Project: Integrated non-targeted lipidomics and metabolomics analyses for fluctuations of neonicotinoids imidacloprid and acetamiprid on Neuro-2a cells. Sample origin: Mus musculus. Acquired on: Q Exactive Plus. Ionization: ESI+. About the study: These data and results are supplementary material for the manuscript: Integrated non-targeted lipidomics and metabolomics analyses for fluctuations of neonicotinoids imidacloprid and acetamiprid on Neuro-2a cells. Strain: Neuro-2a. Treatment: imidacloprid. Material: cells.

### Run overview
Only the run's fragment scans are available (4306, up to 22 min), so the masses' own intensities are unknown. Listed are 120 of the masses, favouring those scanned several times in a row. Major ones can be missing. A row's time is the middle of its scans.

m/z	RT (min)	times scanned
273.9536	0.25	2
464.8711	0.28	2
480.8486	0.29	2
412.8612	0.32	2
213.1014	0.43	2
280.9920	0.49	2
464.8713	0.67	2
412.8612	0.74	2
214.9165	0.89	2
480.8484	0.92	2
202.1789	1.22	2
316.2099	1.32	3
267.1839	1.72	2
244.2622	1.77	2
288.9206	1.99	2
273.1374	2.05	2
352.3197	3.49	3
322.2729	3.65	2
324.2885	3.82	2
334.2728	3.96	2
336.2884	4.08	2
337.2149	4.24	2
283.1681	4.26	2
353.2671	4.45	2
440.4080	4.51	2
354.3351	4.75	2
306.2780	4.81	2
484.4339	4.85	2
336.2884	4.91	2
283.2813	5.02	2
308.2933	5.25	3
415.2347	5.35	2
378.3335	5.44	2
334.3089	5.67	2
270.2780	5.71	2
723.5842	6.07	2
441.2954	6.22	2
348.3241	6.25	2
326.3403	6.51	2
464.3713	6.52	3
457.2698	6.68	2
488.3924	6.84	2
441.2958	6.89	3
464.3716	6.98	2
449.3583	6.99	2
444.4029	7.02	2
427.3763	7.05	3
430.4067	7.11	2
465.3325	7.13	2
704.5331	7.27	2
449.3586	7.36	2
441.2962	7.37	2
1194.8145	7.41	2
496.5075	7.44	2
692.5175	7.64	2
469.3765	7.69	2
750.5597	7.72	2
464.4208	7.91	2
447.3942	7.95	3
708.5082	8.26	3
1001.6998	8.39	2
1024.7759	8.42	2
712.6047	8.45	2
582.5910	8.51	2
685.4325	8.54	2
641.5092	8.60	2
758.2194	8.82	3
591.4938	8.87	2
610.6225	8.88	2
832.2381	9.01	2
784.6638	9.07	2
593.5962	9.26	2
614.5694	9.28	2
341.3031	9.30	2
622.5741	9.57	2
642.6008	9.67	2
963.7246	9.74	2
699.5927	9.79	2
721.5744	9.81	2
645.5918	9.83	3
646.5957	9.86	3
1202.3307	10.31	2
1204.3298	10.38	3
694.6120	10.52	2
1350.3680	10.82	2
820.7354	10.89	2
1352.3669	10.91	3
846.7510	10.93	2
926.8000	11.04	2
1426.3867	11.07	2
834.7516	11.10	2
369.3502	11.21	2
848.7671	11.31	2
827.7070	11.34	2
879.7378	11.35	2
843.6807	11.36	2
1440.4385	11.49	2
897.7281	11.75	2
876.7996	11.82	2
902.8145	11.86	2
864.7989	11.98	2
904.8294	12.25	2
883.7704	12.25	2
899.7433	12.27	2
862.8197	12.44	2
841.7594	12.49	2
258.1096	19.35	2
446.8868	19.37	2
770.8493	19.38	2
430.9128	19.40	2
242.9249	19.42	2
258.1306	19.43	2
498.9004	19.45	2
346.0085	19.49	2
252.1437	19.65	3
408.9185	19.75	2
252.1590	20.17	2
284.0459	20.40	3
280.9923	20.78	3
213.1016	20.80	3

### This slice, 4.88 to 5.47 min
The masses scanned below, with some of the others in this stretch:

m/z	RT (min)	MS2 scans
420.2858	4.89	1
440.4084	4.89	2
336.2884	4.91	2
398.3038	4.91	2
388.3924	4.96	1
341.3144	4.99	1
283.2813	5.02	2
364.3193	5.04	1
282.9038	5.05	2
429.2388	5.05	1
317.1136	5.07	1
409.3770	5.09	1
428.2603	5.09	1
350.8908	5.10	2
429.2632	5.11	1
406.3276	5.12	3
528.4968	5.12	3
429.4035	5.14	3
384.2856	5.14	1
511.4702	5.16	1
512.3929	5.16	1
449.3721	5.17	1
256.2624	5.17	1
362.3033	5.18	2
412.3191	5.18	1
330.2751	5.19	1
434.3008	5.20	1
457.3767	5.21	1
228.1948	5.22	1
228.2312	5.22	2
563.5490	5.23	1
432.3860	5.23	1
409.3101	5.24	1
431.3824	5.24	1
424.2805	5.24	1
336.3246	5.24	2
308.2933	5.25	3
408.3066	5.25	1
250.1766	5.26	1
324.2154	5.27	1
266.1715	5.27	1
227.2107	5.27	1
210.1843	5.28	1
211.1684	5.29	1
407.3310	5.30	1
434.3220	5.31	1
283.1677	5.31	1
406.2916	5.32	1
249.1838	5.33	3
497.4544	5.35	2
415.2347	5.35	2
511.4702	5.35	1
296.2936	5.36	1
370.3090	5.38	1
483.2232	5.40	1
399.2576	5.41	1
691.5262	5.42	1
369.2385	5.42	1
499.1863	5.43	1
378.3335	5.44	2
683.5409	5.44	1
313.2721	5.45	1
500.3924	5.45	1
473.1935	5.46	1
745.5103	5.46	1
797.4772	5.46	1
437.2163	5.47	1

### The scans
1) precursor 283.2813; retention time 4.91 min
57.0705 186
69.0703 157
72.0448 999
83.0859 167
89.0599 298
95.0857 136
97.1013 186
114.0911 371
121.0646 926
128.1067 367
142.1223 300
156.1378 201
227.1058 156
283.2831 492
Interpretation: By mass alone: 83.0859 C6H11+, 72.0448 C3H6NO+, 69.0703 C5H9+, 57.0705 C4H9+.

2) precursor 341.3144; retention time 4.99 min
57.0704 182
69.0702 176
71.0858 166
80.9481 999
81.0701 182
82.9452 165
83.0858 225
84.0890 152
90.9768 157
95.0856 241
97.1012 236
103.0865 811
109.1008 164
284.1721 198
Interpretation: By mass alone: 109.1008 C8H13+, 103.0865 C4H11N2O+, 97.1012 C7H13+, 95.0856 C7H11+, 83.0858 C6H11+, 81.0701 C6H9+, 71.0858 C5H11+, 69.0702 C5H9+, 57.0704 C4H9+.

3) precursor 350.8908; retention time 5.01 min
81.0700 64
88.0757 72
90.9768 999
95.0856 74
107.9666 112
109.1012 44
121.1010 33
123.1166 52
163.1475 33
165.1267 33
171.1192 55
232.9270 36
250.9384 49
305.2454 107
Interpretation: Reads as inorganic or metal-containing ion. This scan alone may not settle the call. Estimated probability 0.78.

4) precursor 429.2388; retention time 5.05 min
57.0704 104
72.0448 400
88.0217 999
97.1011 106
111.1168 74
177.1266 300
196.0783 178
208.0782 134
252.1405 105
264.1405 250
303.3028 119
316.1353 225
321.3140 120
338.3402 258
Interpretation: By mass alone: 111.1168 C8H15+, 97.1011 C7H13+, 72.0448 C3H6NO+, 57.0704 C4H9+.

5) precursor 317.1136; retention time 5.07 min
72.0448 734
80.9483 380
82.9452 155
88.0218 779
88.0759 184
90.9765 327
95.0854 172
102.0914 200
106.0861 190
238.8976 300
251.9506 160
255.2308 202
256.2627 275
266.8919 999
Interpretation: Ion formula probably C13H21N2O5S+. The call may need more than this one scan.

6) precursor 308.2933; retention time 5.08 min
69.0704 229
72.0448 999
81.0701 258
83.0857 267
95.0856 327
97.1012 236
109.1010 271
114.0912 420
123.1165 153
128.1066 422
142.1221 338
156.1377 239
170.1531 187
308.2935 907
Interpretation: Tentatively the lipid FA 18:2 amide of dimethylamine (C20H37NO, [M+H]+). Estimated probability 0.60.
Peaks: 69.0704 C5H9+ | 72.0448 C3H6NO+ | 81.0701 C6H9+ | 83.0857 C6H11+ | 95.0856 C7H11+ | 97.1012 C7H13+ | 109.1010 C8H13+ | 114.0912 C6H12NO+ | 128.1066 C7H14NO+ | 142.1221 C8H16NO+ | 156.1377 C9H18NO+ | 170.1531 C10H20NO+ | 308.2935 C20H38NO+ (precursor)

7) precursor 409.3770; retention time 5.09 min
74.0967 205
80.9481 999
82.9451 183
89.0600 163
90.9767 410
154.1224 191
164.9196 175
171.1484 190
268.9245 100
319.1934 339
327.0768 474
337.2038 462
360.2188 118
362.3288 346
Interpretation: By mass alone: 89.0600 C4H9O2+, 74.0967 C4H12N+.

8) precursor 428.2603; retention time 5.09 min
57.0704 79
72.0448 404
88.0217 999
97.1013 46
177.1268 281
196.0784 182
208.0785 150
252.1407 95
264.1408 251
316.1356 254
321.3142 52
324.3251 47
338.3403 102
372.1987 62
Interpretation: C26H38NO2S+; most likely C26H37NO2S as [M+H]+. No structure assigned. Estimated probability 0.80. Likely class: Benzene and substituted derivatives.
Structure candidates for C26H37NO2S [M+H]+, most likely first: Cc1cc(Cc2cc(C)cc(C(C)(C)C)c2OC(=S)N(C)C)c(O)c(C(C)(C)C)c1 (in silico) (0.19) | something else (0.81)
Peaks: 57.0704 C4H9+ | 72.0448 C3H6NO+ | 88.0217 C3H6NS+ | 97.1013 C7H13+ | 177.1268 C12H17O+ | 196.0784 C10H14NOS+ | 208.0785 C11H14NOS+ | 252.1407 C14H22NOS+ | 264.1408 C15H22NOS+ | 316.1356 C18H22NO2S+ | 372.1987 C22H30NO2S+ loss of C4H8

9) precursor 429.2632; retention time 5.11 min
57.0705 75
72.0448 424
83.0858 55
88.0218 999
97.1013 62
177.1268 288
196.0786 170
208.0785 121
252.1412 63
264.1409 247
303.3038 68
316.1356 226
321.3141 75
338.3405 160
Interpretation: C26H38NO2S+; most likely C26H37NO2S as [M+H]+. No structure assigned. What was isolated is the M+1 isotope of that ion. Estimated probability 0.70.

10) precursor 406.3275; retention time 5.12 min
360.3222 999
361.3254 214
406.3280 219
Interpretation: Ion formula probably C23H45NNaO3+. Estimated probability 0.64.
Structure candidates for C23H45NO3 [M+Na]+, most likely first: Serinolamide A, CCCCCCCCCCCCCC=CCCC(=O)N(C)C(CO)COC (0.18) | something else (0.82)
Peaks: 360.3222 C22H43NNaO+ loss of CH2O2 | 406.3280 C23H45NNaO3+ (precursor)

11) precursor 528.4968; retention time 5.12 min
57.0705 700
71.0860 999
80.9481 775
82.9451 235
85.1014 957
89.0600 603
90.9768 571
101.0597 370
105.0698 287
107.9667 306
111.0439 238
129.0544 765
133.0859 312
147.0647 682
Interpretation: By mass alone: 133.0859 C6H13O3+, 105.0698 C8H9+, 101.0597 C5H9O2+, 89.0600 C4H9O2+, 85.1014 C6H13+, 71.0860 C5H11+, 57.0705 C4H9+.

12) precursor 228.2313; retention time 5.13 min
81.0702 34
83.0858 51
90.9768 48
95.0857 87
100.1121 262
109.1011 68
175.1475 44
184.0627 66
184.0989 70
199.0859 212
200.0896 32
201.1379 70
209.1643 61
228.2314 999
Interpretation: The ion is C14H30NO+. This scan alone may not settle the call.

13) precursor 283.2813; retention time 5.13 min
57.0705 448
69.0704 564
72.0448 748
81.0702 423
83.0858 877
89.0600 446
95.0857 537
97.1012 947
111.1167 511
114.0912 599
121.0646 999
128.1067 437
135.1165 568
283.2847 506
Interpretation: By mass alone: 83.0858 C6H11+, 81.0702 C6H9+, 72.0448 C3H6NO+, 69.0704 C5H9+, 57.0705 C4H9+.

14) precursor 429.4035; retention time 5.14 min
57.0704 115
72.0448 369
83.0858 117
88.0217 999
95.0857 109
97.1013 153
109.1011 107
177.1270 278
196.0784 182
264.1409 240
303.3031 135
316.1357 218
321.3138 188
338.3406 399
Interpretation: Ion formula probably C25H53N2O3+. This scan alone may not settle the call. Estimated probability 0.75.
Peaks: 57.0704 C4H9+ | 72.0448 C3H6NO+ | 83.0858 C6H11+ | 95.0857 C7H11+ | 97.1013 C7H13+ | 109.1011 C8H13+ | 177.1270 C12H17O+ | 303.3031 C22H39+ | 321.3138 C22H41O+ | 338.3406 C22H44NO+ loss of C3H9NO2

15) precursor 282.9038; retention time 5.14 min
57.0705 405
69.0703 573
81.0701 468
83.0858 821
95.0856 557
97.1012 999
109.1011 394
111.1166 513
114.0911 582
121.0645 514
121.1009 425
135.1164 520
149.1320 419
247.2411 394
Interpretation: By mass alone: 81.0701 C6H9+, 69.0703 C5H9+, 57.0705 C4H9+.

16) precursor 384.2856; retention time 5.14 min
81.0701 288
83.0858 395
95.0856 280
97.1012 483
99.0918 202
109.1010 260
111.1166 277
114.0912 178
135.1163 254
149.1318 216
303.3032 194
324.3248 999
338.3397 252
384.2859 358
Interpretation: The ion is C23H39NNaO2+. Estimated probability 0.96. Likely class: Pyrrolidines. Another ion of the same compound would help confirm this.
Peaks: 81.0701 C6H9+ | 83.0858 C6H11+ | 95.0856 C7H11+ | 97.1012 C7H13+ | 109.1010 C8H13+ | 111.1166 C8H15+ | 114.0912 C6H12NO+ | 135.1163 C10H15+ | 149.1318 C11H17+ | 303.3032 C22H39+ loss of CNNaO2 | 384.2859 C23H39NNaO2+ (precursor)

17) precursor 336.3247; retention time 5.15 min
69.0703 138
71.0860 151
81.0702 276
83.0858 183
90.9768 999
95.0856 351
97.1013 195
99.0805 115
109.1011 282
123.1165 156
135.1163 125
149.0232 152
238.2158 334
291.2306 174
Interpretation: Ion formula probably C22H42NO+. Estimated probability 0.72.
Peaks: 69.0703 C5H9+ | 71.0860 C5H11+ | 81.0702 C6H9+ | 83.0858 C6H11+ | 95.0856 C7H11+ | 97.1013 C7H13+ | 99.0805 C6H11O+ | 109.1011 C8H13+ | 135.1163 C10H15+ | 238.2158 C15H28NO+ loss of C7H14

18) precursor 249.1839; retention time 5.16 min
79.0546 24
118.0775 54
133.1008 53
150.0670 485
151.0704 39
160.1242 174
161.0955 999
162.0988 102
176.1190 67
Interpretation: C16H25O2+; most likely C16H24O2 as [M+H]+. No structure assigned. Estimated probability 0.86.
Peaks: 133.1008 C10H13+ | 150.0670 C9H10O2+• | 160.1242 C12H16+• | 161.0955 C11H13O+ loss of C5H12O

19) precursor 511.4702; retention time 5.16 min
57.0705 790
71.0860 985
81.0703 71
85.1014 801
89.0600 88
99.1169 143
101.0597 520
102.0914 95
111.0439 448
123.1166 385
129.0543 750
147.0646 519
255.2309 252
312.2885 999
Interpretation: The ion is C32H63O4+. Estimated probability 0.92.
Peaks: 57.0705 C4H9+ | 71.0860 C5H11+ | 81.0703 C6H9+ | 85.1014 C6H13+ | 99.1169 C7H15+ | 101.0597 C5H9O2+ | 111.0439 C6H7O2+ | 129.0543 C6H9O3+ | 147.0646 C6H11O4+ | 255.2309 C16H31O2+

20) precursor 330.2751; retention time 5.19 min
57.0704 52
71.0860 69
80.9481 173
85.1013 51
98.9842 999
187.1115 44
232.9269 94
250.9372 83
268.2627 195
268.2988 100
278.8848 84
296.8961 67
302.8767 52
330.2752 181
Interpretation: Elutes with scan 6, and the two masses fit one molecule, C20H37NO, as [M+H]+ there and [M+Na]+ here. So this ion is probably C20H37NNaO+.

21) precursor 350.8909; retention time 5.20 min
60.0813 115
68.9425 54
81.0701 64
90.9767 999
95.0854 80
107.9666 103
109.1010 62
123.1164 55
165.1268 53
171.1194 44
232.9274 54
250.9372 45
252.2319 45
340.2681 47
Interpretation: By mass alone: 109.1010 C8H13+, 95.0854 C7H11+, 81.0701 C6H9+, 60.0813 C3H10N+.

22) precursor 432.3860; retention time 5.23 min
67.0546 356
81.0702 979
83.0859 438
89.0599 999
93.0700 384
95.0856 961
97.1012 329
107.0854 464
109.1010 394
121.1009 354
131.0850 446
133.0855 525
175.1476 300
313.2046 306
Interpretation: By mass alone: 131.0850 C10H11+, 109.1010 C8H13+, 107.0854 C8H11+, 97.1012 C7H13+, 95.0856 C7H11+, 93.0700 C7H9+, 89.0599 C4H9O2+, 83.0859 C6H11+, 81.0702 C6H9+, 67.0546 C5H7+.

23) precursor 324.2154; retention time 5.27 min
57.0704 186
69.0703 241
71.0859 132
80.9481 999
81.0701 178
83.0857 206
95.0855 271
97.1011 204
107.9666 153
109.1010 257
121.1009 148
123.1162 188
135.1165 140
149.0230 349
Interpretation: Ion formula probably C18H30NO4+. Estimated probability 0.60.
Peaks: 57.0704 C4H9+ | 69.0703 C5H9+ | 71.0859 C5H11+ | 81.0701 C6H9+ | 83.0857 C6H11+ | 95.0855 C7H11+ | 97.1011 C7H13+ | 109.1010 C8H13+ | 135.1165 C10H15+ | 149.0230 C8H5O3+

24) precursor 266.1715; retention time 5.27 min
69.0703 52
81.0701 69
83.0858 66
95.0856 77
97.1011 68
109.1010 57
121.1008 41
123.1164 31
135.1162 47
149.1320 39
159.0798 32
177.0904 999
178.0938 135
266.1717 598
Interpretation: The ion is C13H25NNaO3+. Another ion of the same compound would help confirm this. Some main peaks are unassigned, so the spectrum may be mixed.

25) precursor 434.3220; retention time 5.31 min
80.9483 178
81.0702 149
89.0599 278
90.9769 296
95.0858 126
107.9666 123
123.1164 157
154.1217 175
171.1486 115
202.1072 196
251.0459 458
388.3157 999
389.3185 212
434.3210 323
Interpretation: By mass alone: 95.0858 C7H11+, 89.0599 C4H9O2+, 81.0702 C6H9+.

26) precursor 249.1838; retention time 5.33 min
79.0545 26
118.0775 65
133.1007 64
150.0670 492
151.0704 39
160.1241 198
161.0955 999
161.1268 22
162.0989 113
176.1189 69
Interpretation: C16H25O2+; most likely C16H24O2 as [M+H]+. No structure assigned. Estimated probability 0.86.
Peaks: 133.1007 C10H13+ | 150.0670 C9H10O2+• | 160.1241 C12H16+• | 161.0955 C11H13O+ loss of C5H12O

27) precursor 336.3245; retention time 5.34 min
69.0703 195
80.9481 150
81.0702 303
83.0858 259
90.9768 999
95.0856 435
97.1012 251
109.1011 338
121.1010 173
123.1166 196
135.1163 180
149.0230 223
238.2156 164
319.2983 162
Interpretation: Ion formula probably C22H42NO+. Estimated probability 0.72.
Peaks: 69.0703 C5H9+ | 81.0702 C6H9+ | 83.0858 C6H11+ | 95.0856 C7H11+ | 97.1012 C7H13+ | 109.1011 C8H13+ | 135.1163 C10H15+ | 238.2156 C15H28NO+ loss of C7H14 | 319.2983 C22H39O+ loss of NH3

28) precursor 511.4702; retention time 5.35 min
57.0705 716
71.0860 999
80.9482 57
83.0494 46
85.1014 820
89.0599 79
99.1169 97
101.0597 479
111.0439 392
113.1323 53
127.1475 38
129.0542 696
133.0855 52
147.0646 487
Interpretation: The ion is C32H63O4+. Estimated probability 0.96. Likely class: Fatty Acyls. This scan alone may not settle the call.
Peaks: 57.0705 C4H9+ | 71.0860 C5H11+ | 83.0494 C5H7O+ | 85.1014 C6H13+ | 99.1169 C7H15+ | 101.0597 C5H9O2+ | 111.0439 C6H7O2+ | 113.1323 C8H17+ | 129.0542 C6H9O3+ | 147.0646 C6H11O4+

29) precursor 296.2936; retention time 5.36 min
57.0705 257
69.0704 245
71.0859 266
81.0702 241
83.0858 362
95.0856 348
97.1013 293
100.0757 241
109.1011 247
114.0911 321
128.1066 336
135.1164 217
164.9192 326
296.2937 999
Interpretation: C19H38NO+; most likely C19H37NO as [M+H]+. No structure assigned. Estimated probability 0.75.
Peaks: 57.0705 C4H9+ | 69.0704 C5H9+ | 71.0859 C5H11+ | 81.0702 C6H9+ | 83.0858 C6H11+ | 95.0856 C7H11+ | 97.1013 C7H13+ | 100.0757 C5H10NO+ | 109.1011 C8H13+ | 114.0911 C6H12NO+ | 128.1066 C7H14NO+ | 135.1164 C10H15+ | 296.2937 C19H38NO+ (precursor)

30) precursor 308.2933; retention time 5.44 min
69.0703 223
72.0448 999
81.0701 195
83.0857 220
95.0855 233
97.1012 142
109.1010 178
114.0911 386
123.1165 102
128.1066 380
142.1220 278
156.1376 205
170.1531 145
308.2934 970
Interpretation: Tentatively the lipid FA 18:2 amide of dimethylamine (C20H37NO, [M+H]+). Estimated probability 0.61.
Peaks: 69.0703 C5H9+ | 72.0448 C3H6NO+ | 81.0701 C6H9+ | 83.0857 C6H11+ | 95.0855 C7H11+ | 97.1012 C7H13+ | 109.1010 C8H13+ | 114.0911 C6H12NO+ | 128.1066 C7H14NO+ | 142.1220 C8H16NO+ | 156.1376 C9H18NO+ | 170.1531 C10H20NO+ | 308.2934 C20H38NO+ (precursor)

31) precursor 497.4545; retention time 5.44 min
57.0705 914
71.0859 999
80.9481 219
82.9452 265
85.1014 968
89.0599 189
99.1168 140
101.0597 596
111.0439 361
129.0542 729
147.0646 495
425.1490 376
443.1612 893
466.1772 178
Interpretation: By mass alone: 101.0597 C5H9O2+, 99.1168 C7H15+, 89.0599 C4H9O2+, 85.1014 C6H13+, 71.0859 C5H11+, 57.0705 C4H9+.

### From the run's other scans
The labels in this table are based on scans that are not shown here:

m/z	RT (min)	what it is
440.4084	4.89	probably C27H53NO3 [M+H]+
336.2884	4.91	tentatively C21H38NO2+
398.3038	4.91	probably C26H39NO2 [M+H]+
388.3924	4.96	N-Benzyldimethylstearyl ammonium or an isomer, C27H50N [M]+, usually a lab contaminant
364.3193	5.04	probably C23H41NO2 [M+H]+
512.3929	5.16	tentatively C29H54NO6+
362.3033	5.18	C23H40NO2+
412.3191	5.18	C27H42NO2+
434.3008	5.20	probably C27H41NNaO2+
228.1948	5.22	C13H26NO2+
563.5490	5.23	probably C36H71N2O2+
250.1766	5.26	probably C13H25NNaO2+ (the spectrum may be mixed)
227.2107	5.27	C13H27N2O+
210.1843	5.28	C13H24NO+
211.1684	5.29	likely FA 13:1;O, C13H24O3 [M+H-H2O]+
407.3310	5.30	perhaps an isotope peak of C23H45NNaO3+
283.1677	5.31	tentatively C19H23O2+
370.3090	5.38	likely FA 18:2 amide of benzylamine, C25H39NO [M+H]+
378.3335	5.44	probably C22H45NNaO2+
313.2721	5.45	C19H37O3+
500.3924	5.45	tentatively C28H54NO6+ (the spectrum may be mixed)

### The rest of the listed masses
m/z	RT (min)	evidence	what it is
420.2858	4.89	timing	probably [M+Na]+ of the molecule that gives 398.3038 (C26H39NO2)
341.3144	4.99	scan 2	not assigned
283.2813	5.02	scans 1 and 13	not assigned
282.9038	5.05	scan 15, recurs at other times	not assigned (perhaps background, or a peak's tail)
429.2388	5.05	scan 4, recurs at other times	not assigned (perhaps background, or a peak's tail)
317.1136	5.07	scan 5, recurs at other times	tentatively C13H21N2O5S+ (perhaps background, or a peak's tail)
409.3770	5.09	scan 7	not assigned
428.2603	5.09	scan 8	probably C26H37NO2S [M+H]+
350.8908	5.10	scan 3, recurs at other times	probably an inorganic or metal-containing ion (perhaps background, or a peak's tail)
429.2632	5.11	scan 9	perhaps an isotope peak of C26H38NO2S+
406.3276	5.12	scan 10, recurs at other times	tentatively C23H45NNaO3+ (perhaps background, or a peak's tail)
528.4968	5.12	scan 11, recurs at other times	not assigned (perhaps background, or a peak's tail)
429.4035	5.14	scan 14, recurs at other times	tentatively C25H53N2O3+ (perhaps background, or a peak's tail)
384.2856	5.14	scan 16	probably C23H39NNaO2+
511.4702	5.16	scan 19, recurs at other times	C32H63O4+ (perhaps background, or a peak's tail)
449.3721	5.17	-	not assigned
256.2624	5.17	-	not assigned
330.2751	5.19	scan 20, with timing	probably [M+Na]+ of the molecule that gives 308.2933 (tentatively FA 18:2 amide of dimethylamine)
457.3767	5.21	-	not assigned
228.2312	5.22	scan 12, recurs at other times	probably C14H30NO+ (perhaps background, or a peak's tail)
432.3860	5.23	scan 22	not assigned
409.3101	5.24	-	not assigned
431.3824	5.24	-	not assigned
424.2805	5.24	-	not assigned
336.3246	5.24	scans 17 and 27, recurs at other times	tentatively C22H42NO+ (perhaps background, or a peak's tail)
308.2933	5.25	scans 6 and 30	tentatively FA 18:2 amide of dimethylamine, C20H37NO [M+H]+
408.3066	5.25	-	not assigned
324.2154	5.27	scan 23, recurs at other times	tentatively C18H30NO4+ (perhaps background, or a peak's tail)
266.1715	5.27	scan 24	probably C13H25NNaO3+ (the spectrum may be mixed)
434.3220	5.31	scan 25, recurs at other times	not assigned (perhaps background, or a peak's tail)
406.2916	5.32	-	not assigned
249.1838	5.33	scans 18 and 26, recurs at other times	probably C16H24O2 [M+H]+ (perhaps background, or a peak's tail)
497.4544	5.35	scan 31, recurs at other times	not assigned (perhaps background, or a peak's tail)
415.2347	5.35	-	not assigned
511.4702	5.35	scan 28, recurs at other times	probably C32H63O4+ (perhaps background, or a peak's tail)
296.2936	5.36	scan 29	probably C19H37NO [M+H]+
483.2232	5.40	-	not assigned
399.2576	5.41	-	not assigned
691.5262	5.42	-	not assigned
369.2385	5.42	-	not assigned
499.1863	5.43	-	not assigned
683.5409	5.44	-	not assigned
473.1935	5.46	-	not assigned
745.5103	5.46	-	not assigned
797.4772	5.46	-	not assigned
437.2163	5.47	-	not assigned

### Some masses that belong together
- At 4.91 min, 2 masses probably come from one molecule, C26H39NO2: 398.3038 [M+H]+ and 420.2858 [M+Na]+.
- At 5.25 min, 2 masses probably come from one molecule, tentatively FA 18:2 amide of dimethylamine (C20H37NO): 308.2933 [M+H]+ and 330.2751 [M+Na]+.